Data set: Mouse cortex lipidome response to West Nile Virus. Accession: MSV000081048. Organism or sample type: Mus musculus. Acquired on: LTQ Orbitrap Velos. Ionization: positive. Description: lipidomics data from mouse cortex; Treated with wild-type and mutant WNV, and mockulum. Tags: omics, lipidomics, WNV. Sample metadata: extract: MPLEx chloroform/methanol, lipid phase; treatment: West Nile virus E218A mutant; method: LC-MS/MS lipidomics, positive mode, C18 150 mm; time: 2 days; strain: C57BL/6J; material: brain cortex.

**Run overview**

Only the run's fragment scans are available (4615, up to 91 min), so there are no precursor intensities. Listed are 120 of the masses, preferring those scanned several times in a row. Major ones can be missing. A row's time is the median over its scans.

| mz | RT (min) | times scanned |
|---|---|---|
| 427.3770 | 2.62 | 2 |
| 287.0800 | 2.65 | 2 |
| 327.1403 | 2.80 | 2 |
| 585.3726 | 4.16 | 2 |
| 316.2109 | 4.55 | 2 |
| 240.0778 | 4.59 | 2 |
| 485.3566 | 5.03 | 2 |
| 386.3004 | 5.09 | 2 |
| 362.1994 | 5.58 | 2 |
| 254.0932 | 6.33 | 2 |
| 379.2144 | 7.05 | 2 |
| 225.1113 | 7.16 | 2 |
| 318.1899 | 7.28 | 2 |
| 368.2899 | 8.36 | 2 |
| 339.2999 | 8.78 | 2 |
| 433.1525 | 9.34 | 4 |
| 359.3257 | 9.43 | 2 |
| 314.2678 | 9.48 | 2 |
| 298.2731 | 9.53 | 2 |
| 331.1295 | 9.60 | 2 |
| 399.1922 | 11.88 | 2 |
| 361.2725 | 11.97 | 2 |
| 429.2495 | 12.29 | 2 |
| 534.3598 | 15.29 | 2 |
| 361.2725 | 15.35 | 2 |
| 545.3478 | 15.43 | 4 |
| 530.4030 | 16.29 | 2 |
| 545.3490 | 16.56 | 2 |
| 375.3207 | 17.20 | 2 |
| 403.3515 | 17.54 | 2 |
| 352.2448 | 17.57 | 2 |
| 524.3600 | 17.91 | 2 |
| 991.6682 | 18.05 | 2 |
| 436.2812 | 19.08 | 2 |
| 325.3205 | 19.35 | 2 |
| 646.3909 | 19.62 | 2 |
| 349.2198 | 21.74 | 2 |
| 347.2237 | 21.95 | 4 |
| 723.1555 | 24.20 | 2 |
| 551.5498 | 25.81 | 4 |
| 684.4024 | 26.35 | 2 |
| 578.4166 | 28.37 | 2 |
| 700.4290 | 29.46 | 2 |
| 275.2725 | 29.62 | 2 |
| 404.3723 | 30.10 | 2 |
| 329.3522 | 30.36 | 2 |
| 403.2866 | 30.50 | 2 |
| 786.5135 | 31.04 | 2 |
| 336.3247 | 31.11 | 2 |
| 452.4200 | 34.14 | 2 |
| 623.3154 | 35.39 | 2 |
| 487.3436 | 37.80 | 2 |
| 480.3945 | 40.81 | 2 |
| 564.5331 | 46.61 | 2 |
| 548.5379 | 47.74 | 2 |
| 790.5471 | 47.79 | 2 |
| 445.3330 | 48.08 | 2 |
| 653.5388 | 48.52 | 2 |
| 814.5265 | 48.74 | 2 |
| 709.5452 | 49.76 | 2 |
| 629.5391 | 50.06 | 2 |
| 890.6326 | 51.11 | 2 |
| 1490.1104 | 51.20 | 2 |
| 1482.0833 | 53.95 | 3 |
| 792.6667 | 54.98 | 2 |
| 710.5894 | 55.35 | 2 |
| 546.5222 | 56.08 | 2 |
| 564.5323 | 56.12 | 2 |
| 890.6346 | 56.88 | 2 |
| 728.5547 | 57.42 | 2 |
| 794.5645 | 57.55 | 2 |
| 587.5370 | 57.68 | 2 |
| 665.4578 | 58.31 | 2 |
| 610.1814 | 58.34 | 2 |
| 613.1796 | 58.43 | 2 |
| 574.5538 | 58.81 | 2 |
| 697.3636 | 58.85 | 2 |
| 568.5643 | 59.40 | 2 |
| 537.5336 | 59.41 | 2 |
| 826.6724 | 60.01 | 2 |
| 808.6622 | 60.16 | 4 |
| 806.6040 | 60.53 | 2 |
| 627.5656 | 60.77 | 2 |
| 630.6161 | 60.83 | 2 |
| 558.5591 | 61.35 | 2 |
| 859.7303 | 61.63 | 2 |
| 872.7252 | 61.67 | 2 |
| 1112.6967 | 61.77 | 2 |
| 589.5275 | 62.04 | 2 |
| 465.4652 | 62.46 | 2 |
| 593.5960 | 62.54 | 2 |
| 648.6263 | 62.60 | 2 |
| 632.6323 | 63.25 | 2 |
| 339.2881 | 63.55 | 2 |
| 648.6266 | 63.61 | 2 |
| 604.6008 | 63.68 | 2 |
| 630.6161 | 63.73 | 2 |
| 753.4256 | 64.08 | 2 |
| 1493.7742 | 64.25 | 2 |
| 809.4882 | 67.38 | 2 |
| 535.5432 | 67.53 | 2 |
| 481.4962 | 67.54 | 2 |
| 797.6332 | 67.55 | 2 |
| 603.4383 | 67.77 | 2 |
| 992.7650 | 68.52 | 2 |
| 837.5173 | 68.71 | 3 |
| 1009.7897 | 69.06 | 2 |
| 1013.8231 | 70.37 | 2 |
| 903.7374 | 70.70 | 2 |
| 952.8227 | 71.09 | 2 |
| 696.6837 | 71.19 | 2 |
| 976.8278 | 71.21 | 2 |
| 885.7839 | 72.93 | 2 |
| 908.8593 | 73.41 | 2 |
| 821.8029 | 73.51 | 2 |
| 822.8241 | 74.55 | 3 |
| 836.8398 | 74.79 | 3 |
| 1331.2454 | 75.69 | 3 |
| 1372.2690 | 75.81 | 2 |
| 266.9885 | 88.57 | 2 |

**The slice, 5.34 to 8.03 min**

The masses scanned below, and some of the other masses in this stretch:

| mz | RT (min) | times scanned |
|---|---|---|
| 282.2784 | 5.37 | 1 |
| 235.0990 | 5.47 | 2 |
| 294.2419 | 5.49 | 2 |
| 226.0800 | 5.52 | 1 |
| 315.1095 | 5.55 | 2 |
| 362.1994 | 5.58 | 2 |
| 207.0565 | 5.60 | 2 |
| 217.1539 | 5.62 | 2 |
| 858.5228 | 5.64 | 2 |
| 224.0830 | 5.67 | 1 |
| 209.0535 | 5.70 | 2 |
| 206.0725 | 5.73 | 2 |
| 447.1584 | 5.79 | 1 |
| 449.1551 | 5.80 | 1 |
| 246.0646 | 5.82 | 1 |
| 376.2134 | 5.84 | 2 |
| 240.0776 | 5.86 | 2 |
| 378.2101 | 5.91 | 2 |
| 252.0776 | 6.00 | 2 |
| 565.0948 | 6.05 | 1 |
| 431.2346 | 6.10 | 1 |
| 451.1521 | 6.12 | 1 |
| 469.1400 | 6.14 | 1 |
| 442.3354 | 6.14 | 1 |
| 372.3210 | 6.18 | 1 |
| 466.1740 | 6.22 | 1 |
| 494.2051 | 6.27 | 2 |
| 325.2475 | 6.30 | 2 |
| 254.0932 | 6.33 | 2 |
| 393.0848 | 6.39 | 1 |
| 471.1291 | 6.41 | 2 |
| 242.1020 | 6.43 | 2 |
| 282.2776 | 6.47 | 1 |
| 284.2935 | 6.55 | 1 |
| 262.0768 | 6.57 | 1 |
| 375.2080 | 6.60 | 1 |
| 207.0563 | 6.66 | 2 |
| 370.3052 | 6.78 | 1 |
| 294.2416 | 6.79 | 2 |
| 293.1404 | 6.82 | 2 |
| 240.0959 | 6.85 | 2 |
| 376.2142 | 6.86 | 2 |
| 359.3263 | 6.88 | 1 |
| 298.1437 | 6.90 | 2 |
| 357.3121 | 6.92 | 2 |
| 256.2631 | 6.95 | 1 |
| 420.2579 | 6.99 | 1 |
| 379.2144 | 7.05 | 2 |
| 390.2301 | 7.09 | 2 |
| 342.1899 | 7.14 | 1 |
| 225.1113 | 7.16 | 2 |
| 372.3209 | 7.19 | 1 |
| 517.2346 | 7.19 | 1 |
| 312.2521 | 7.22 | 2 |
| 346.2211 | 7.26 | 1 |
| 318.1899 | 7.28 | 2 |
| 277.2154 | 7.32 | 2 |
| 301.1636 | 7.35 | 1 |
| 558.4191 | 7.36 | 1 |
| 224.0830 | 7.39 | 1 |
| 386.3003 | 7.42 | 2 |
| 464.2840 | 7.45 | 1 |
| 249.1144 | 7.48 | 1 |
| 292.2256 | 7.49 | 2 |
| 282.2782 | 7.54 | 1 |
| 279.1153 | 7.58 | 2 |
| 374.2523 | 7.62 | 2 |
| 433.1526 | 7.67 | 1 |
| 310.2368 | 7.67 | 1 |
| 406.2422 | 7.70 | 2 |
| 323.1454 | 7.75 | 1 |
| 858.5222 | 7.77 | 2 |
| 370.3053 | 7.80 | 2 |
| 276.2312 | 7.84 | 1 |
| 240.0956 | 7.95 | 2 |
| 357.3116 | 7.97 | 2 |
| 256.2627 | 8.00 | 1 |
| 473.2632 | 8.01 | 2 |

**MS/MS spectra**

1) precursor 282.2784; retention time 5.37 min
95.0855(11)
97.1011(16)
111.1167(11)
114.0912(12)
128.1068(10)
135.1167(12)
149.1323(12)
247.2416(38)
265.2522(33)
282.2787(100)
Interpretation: Tentatively the lipid FA 18:1 amide (C18H35NO, [M+H]+).
Annotated peaks: m/z 95.0855 C7H11+; m/z 97.1011 C7H13+; m/z 111.1167 C8H15+; m/z 114.0912 C6H12NO+; m/z 128.1068 C7H14NO+; m/z 135.1167 C10H15+; m/z 149.1323 C11H17+; m/z 247.2416 C18H31+ loss of H2O + NH3; m/z 265.2522 C18H33O+ loss of NH3; m/z 282.2787 C18H36NO+ (precursor)

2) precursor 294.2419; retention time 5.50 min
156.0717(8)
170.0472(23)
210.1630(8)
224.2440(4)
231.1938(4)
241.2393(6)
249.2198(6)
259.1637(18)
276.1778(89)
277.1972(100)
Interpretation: Ion formula C18H32NO2+; adduct and structure open. A better scan would help confirm this. Some main peaks are unassigned, so the spectrum may be mixed.

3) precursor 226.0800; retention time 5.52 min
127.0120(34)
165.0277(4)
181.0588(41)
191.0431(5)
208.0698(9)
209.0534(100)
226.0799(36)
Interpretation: Ion formula probably C12H15ClNO+. What was isolated is the M+2 isotope of that ion.

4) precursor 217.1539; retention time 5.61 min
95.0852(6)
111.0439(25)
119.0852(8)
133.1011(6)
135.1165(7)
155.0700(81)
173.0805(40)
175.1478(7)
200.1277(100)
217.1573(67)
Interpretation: Mass differences fit NH3 to 200.1277. Fragments with one fitting formula: 95.0852 C7H11+. No confident formula. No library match.

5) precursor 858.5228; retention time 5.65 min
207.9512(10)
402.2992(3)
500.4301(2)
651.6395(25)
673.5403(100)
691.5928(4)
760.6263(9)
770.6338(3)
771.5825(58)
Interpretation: C46H78NNaO10P+; most likely C46H78NO10P as [M+Na]+. No structure assigned. Likely class: Glycerophospholipids. A better scan would help confirm this.
Annotated peaks: m/z 673.5403 C42H73O6+

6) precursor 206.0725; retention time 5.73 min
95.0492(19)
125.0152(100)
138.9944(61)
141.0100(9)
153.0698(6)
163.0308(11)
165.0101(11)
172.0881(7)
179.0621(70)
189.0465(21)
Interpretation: Likely Norketamine, NC1(c2ccccc2Cl)CCCCC1=O (C12H14ClNO, [M+H-H2O]+). Likely class: Benzene and substituted derivatives.
Chance of each structure for C12H14ClNO [M+H-H2O]+: Norketamine, NC1(c2ccccc2Cl)CCCCC1=O 0.84; something else 0.16
Annotated peaks: m/z 125.0152 C7H6Cl+ chlorobenzyl; m/z 163.0308 C10H8Cl+ loss of C2H5N; m/z 179.0621 C11H12Cl+ loss of HCN; m/z 189.0465 C12H10Cl+ loss of NH3

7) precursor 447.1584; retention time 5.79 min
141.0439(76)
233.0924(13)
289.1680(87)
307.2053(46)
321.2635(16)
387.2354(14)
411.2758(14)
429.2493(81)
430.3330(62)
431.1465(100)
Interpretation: Fragments with one fitting formula: 141.0439 C9H5N2+. No confident formula. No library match.

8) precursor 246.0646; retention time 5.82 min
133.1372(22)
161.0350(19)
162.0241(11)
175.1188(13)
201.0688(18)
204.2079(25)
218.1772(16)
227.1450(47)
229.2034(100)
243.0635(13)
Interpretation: Ion formula C12H14ClNNaO+; adduct and structure open. This ion alone may not settle the call.

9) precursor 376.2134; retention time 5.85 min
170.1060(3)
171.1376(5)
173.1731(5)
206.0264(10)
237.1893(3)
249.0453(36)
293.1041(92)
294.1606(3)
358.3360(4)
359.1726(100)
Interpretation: Ion formula probably C21H31ClN3O+. A better scan would help confirm this.

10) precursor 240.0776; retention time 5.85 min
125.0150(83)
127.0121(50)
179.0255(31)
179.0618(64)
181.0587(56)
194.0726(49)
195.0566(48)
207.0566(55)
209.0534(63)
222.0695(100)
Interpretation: C12H15ClNO2+; most likely C12H14ClNO2 as [M+H]+. No structure assigned. Likely class: Benzene and substituted derivatives.
Chance of each structure for C12H14ClNO2 [M+H]+: Hydroxynorketamine, NC1(c2ccccc2Cl)CCCC(O)C1=O 0.21; O=C1CCCCC1(NO)c1ccccc1Cl (in silico) 0.06; something else 0.73
Annotated peaks: m/z 125.0150 C7H6Cl+; m/z 179.0255 C10H8ClO+ loss of C2H7NO; m/z 179.0618 C11H12Cl+ loss of CH3NO2; m/z 194.0726 C11H13ClN+ loss of CH2O2; m/z 195.0566 C11H12ClO+ loss of CH3NO

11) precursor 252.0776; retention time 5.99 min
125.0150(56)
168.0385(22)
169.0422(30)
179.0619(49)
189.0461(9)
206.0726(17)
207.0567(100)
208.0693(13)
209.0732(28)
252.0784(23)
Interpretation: C13H15ClNO2+; most likely C13H14ClNO2 as [M+H]+. No structure assigned. Likely class: Benzene and substituted derivatives.
Chance of each structure for C13H14ClNO2 [M+H]+: N-[(1S)-1-(2-chlorophenyl)-2-oxocyclohexyl]formamide, O=CNC1(c2ccccc2Cl)CCCCC1=O (in silico) 0.20; something else 0.80
Annotated peaks: m/z 125.0150 C7H6Cl+; m/z 169.0422 C9H10ClO+ loss of C4H5NO; m/z 179.0619 C11H12Cl+ loss of C2H3NO2; m/z 189.0461 C12H10Cl+ loss of CH5NO2; m/z 206.0726 C12H13ClN+ loss of CH2O2; m/z 207.0567 C12H12ClO+ loss of CH3NO; m/z 209.0732 C12H14ClO+ loss of HNCO; m/z 252.0784 C13H15ClNO2+ (precursor)

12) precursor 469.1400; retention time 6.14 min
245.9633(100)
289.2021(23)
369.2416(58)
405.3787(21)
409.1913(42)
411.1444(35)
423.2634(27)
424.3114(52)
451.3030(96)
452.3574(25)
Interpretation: Ion formula probably C24H28Cl2N2NaO2+. This ion alone may not settle the call.

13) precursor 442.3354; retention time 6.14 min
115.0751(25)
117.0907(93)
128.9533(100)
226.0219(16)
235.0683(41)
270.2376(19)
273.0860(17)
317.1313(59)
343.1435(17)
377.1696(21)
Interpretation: Ion formula probably C21H48NO8+.

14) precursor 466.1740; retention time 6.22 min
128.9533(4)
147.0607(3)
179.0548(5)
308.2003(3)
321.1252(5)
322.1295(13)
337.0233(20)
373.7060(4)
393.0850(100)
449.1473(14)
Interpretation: Mass differences fit NH3 to 449.1473. No confident formula. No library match.

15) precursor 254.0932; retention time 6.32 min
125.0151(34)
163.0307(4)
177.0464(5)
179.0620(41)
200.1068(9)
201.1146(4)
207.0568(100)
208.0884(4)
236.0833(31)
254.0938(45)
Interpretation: Tentatively 2-(2-chlorophenyl)-2-[hydroxy(methyl)amino]cyclohexan-1-one, CN(O)C1(c2ccccc2Cl)CCCCC1=O (C13H16ClNO2, [M+H]+). Likely class: Benzene and substituted derivatives.
Chance of each structure for C13H16ClNO2 [M+H]+: 2-(2-chlorophenyl)-2-[hydroxy(methyl)amino]cyclohexan-1-one, CN(O)C1(c2ccccc2Cl)CCCCC1=O 0.56; Cyclohexanone, 2-(2-chlorophenyl)-6-hydroxy-2-(methylamino), CNC1(c2ccccc2Cl)CCCC(O)C1=O 0.14; something else 0.30
Annotated peaks: m/z 125.0151 C7H6Cl+; m/z 177.0464 C11H10Cl+ loss of C2H7NO2; m/z 179.0620 C11H12Cl+ loss of C2H5NO2; m/z 200.1068 C13H14NO+; m/z 207.0568 C12H12ClO+ loss of CH5NO; m/z 236.0833 C13H15ClNO+ loss of H2O; m/z 254.0938 C13H17ClNO2+ (precursor)

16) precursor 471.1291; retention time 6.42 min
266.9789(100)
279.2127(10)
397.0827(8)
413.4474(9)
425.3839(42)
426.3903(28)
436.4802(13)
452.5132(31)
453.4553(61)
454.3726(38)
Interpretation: Reads as siloxane background ion. A better scan would help confirm this.

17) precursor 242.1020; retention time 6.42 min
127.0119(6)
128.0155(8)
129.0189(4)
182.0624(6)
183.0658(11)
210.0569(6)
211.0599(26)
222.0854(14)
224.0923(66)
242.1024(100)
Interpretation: Ion formula probably C11H16NO5+. A better scan would help confirm this.
Annotated peaks: m/z 129.0189 C5H5O4+; m/z 183.0658 C9H11O4+ loss of C2H5NO; m/z 211.0599 C10H11O5+ loss of CH5N; m/z 224.0923 C11H14NO4+ loss of H2O; m/z 242.1024 C11H16NO5+ (precursor)

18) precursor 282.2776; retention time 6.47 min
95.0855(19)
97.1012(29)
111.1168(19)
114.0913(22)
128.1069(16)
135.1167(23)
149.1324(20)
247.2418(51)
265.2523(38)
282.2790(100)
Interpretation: Tentatively the lipid FA 18:1 amide (C18H35NO, [M+H]+).
Annotated peaks: m/z 95.0855 C7H11+; m/z 97.1012 C7H13+; m/z 111.1168 C8H15+; m/z 114.0913 C6H12NO+; m/z 128.1069 C7H14NO+; m/z 135.1167 C10H15+; m/z 149.1324 C11H17+; m/z 247.2418 C18H31+ loss of H2O + NH3; m/z 265.2523 C18H33O+ loss of NH3; m/z 282.2790 C18H36NO+ (precursor)

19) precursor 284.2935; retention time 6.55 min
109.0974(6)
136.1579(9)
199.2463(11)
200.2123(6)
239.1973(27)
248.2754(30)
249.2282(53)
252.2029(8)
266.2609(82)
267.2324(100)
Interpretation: Ion formula probably C18H38NO+.

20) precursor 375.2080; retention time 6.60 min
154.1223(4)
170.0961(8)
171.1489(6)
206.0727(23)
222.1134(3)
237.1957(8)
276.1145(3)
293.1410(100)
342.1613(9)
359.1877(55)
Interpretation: Fragments with one fitting formula: 171.1489 C9H19N2O+, 170.0961 C12H12N+. No confident formula. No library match.

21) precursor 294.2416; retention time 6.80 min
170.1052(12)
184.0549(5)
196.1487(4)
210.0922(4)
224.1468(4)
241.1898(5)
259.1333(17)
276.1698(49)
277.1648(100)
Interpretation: Ion formula C18H32NO2+; adduct and structure open. A better scan would help confirm this. Some main peaks are unassigned, so the spectrum may be mixed.

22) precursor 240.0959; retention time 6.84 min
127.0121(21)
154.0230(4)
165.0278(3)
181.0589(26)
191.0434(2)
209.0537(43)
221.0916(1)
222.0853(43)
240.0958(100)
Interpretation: Mass differences fit H2O to 222.0853, CH5N to 209.0537. No confident formula. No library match.

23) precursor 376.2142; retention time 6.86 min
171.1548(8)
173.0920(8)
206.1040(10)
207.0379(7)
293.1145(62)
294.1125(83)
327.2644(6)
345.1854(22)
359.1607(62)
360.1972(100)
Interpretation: Ion formula probably C21H31ClN3O+. A better scan would help confirm this.

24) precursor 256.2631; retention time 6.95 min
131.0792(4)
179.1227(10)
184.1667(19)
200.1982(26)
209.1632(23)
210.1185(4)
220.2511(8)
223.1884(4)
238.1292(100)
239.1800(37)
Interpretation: Ion formula probably C16H34NO+. A better scan would help confirm this.

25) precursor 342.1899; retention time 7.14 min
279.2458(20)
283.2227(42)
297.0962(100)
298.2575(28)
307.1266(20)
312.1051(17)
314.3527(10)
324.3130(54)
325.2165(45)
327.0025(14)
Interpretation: Ion formula probably C17H28NO6+. A better scan would help confirm this. Some main peaks are unassigned, so the spectrum may be mixed.

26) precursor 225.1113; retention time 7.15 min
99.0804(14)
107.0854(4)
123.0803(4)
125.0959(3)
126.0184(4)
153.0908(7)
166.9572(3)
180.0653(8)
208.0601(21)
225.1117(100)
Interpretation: Ion formula probably C12H17O4+.

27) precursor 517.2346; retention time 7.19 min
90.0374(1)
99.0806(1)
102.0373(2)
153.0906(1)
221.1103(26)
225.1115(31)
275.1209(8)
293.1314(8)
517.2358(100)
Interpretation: Tentative formulas, best first: C27H37N2O6S+, score 0.51. Assuming C27H37N2O6S+: peaks explained: 293.1314 C15H21N2O2S+, 275.1209 C15H19N2OS+, 225.1115 C12H17O4+, 221.1103 C12H17N2S+, 102.0373 C4H8NS+, 99.0806 C6H11O+. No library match.

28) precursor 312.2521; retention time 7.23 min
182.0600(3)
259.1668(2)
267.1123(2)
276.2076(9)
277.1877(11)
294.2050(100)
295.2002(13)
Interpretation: Ion formula C18H34NO3+; adduct and structure open. A better scan would help confirm this. Some main peaks are unassigned, so the spectrum may be mixed.

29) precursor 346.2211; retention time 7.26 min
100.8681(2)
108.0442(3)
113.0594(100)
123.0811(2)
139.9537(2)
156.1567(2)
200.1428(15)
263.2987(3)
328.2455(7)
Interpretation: Tentative formulas, best first: C17H32NO6+, score 0.62. Assuming C17H32NO6+: peaks explained: 200.1428 C14H18N+, 113.0594 C6H9O2+. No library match.

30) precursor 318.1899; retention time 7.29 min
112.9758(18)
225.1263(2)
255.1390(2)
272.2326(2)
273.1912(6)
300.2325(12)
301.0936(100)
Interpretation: Ion formula probably C15H28NO6+. A better scan would help confirm this. Some main peaks are unassigned, so the spectrum may be mixed.

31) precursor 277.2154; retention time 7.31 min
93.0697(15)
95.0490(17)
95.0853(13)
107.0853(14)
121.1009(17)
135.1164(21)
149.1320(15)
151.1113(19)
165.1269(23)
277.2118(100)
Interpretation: Formula C18H28O2 ([M+H]+), rings plus double bonds: 5. No structure assigned.
Annotated peaks: m/z 93.0697 C7H9+; m/z 95.0490 C6H7O+; m/z 95.0853 C7H11+; m/z 107.0853 C8H11+; m/z 121.1009 C9H13+; m/z 135.1164 C10H15+; m/z 149.1320 C11H17+; m/z 151.1113 C10H15O+; m/z 165.1269 C11H17O+

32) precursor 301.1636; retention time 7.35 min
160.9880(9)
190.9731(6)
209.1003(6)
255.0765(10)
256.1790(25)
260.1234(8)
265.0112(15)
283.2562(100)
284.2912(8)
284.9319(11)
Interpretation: Ion formula probably C15H25O6+. This ion alone may not settle the call. Some main peaks are unassigned, so the spectrum may be mixed.

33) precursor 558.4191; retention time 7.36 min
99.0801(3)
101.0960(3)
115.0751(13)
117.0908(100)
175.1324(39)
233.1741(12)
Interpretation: Tentatively PPG (9), CC(O)COC(C)COC(C)COC(C)COC(C)COC(C)COC(C)COC(C)COC(C)CO (C27H56O10, [M+NH4]+). Likely class: Organooxygen compounds.
Chance of each structure for C27H56O10 [M+NH4]+: PPG (9), CC(O)COC(C)COC(C)COC(C)COC(C)COC(C)COC(C)COC(C)COC(C)CO 0.67; something else 0.33
Annotated peaks: m/z 115.0751 C6H11O2+; m/z 117.0908 C6H13O2+; m/z 175.1324 C9H19O3+; m/z 233.1741 C12H25O4+

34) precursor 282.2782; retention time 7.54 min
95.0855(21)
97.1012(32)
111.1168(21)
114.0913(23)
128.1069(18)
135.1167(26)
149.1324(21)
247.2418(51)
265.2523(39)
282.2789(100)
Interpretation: Tentatively the lipid FA 18:1 amide (C18H35NO, [M+H]+).
Annotated peaks: m/z 95.0855 C7H11+; m/z 97.1012 C7H13+; m/z 111.1168 C8H15+; m/z 114.0913 C6H12NO+; m/z 128.1069 C7H14NO+; m/z 135.1167 C10H15+; m/z 149.1324 C11H17+; m/z 247.2418 C18H31+ loss of H2O + NH3; m/z 265.2523 C18H33O+ loss of NH3; m/z 282.2789 C18H36NO+ (precursor)

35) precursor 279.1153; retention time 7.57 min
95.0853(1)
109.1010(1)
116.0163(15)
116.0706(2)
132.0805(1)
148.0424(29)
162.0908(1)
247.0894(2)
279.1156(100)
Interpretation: Ion C14H19N2O2S+; neutral C14H18N2O2S, RDBE 7; structure open.
Annotated peaks: m/z 116.0163 C4H6NOS+; m/z 116.0706 C5H10NO2+; m/z 132.0805 C9H10N+; m/z 148.0424 C5H10NO2S+; m/z 247.0894 C13H15N2OS+ loss of CH4O; m/z 279.1156 C14H19N2O2S+ (precursor)

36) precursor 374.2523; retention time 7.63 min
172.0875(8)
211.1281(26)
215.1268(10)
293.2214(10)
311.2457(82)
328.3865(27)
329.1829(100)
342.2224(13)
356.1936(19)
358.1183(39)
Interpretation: Ion formula probably C19H36NO6+.

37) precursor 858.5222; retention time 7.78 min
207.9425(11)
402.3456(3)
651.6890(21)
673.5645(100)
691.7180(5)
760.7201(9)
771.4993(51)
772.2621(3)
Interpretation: C46H78NNaO10P+; most likely C46H78NO10P as [M+Na]+. No structure assigned. Likely class: Glycerophospholipids. A better scan would help confirm this.
Annotated peaks: m/z 673.5645 C43H78O3P+

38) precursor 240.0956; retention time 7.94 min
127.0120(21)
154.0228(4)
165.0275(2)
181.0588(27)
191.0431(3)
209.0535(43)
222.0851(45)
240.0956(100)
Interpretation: Ion formula probably C13H17ClNO+. What was isolated is the M+2 isotope of that ion.

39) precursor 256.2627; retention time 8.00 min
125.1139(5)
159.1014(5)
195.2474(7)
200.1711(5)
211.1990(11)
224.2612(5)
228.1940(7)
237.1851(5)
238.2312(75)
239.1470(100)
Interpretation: Ion formula probably C16H34NO+. A better scan would help confirm this.

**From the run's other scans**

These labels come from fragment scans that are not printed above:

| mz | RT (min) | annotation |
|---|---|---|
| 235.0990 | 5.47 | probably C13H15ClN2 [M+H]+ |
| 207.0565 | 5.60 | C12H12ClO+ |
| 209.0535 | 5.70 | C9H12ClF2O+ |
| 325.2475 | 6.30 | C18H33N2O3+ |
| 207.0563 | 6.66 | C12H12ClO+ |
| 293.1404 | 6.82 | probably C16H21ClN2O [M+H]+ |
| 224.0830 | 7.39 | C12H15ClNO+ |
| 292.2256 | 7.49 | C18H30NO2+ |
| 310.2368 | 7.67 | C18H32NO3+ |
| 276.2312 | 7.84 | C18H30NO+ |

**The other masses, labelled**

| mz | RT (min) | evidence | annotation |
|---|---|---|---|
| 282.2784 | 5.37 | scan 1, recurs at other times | tentatively FA 18:1 amide, C18H35NO [M+H]+, usually a lab contaminant (perhaps background, or a peak's tail) |
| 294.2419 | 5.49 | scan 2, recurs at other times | probably C18H32NO2+ (the spectrum may be mixed) (perhaps background, or a peak's tail) |
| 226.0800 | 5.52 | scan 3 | perhaps an isotope peak of C12H15ClNO+ |
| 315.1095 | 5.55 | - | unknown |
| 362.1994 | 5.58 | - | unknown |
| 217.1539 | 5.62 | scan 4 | unknown |
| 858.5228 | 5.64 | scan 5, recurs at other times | probably C46H78NO10P [M+Na]+ (perhaps background, or a peak's tail) |
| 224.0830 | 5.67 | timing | probably [M+H]+ of the molecule that gives 206.0725 (likely Norketamine) |
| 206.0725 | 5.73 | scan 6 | likely Norketamine, C12H14ClNO [M+H-H2O]+ |
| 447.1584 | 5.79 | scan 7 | unknown |
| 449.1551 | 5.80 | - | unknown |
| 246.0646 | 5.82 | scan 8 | probably C12H14ClNNaO+ |
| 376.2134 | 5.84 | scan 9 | tentatively C21H31ClN3O+ |
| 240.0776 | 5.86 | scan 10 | probably C12H14ClNO2 [M+H]+ |
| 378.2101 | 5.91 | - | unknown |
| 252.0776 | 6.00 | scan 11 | probably C13H14ClNO2 [M+H]+ |
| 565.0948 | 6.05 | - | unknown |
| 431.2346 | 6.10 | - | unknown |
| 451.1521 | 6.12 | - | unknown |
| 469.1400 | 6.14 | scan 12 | tentatively C24H28Cl2N2NaO2+ |
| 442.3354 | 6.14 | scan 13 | tentatively C21H48NO8+ |
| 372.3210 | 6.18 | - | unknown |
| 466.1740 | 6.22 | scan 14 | unknown |
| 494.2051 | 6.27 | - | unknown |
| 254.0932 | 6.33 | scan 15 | tentatively 2-(2-chlorophenyl)-2-[hydroxy(methyl)amino]cyclohexan-1-one, C13H16ClNO2 [M+H]+ |
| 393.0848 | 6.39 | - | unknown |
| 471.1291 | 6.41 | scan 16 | probably a siloxane background ion |
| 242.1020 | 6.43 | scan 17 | tentatively C11H16NO5+ |
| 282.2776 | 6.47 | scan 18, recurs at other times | tentatively FA 18:1 amide, C18H35NO [M+H]+, usually a lab contaminant (perhaps background, or a peak's tail) |
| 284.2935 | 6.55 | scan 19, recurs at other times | tentatively C18H38NO+ (perhaps background, or a peak's tail) |
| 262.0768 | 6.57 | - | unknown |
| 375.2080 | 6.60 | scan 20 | unknown |
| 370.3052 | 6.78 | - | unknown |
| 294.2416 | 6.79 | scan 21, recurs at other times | probably C18H32NO2+ (the spectrum may be mixed) (perhaps background, or a peak's tail) |
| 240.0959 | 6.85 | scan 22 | unknown |
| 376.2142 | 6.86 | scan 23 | tentatively C21H31ClN3O+ |
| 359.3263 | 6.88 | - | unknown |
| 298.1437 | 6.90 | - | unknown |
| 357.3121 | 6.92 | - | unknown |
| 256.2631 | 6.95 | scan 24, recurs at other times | tentatively C16H34NO+ (perhaps background, or a peak's tail) |
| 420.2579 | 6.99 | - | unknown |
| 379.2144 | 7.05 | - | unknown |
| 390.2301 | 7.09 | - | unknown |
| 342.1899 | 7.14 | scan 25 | tentatively C17H28NO6+ (the spectrum may be mixed) |
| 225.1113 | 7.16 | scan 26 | tentatively C12H17O4+ |
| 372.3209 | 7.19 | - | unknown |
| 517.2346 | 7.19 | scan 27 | unknown |
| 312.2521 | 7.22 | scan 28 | probably C18H34NO3+ (the spectrum may be mixed) |
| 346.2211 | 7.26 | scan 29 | unknown |
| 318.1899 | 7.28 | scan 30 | tentatively C15H28NO6+ (the spectrum may be mixed) |
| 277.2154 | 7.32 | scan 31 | probably C18H28O2 [M+H]+ |
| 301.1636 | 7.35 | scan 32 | tentatively C15H25O6+ (the spectrum may be mixed) |
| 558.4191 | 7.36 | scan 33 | tentatively PPG (9), C27H56O10 [M+NH4]+, usually a lab contaminant |
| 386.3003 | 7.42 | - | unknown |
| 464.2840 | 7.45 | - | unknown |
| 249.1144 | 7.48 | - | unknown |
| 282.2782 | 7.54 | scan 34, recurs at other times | tentatively FA 18:1 amide, C18H35NO [M+H]+, usually a lab contaminant (perhaps background, or a peak's tail) |
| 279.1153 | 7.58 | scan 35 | C14H19N2O2S+ |
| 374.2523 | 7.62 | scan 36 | tentatively C19H36NO6+ |
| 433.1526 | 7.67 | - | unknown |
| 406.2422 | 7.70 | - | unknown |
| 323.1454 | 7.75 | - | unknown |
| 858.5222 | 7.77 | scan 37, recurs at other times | probably C46H78NO10P [M+Na]+ (perhaps background, or a peak's tail) |
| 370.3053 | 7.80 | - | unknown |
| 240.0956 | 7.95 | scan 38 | perhaps an isotope peak of C13H17ClNO+ |
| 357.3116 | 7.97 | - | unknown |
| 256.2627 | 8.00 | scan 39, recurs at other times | tentatively C16H34NO+ (perhaps background, or a peak's tail) |
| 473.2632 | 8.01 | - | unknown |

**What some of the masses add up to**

- At 5.73 min, 2 masses probably come from one molecule, likely Norketamine (C12H14ClNO): 206.0725 [M+H-H2O]+ and 224.0830 [M+H]+.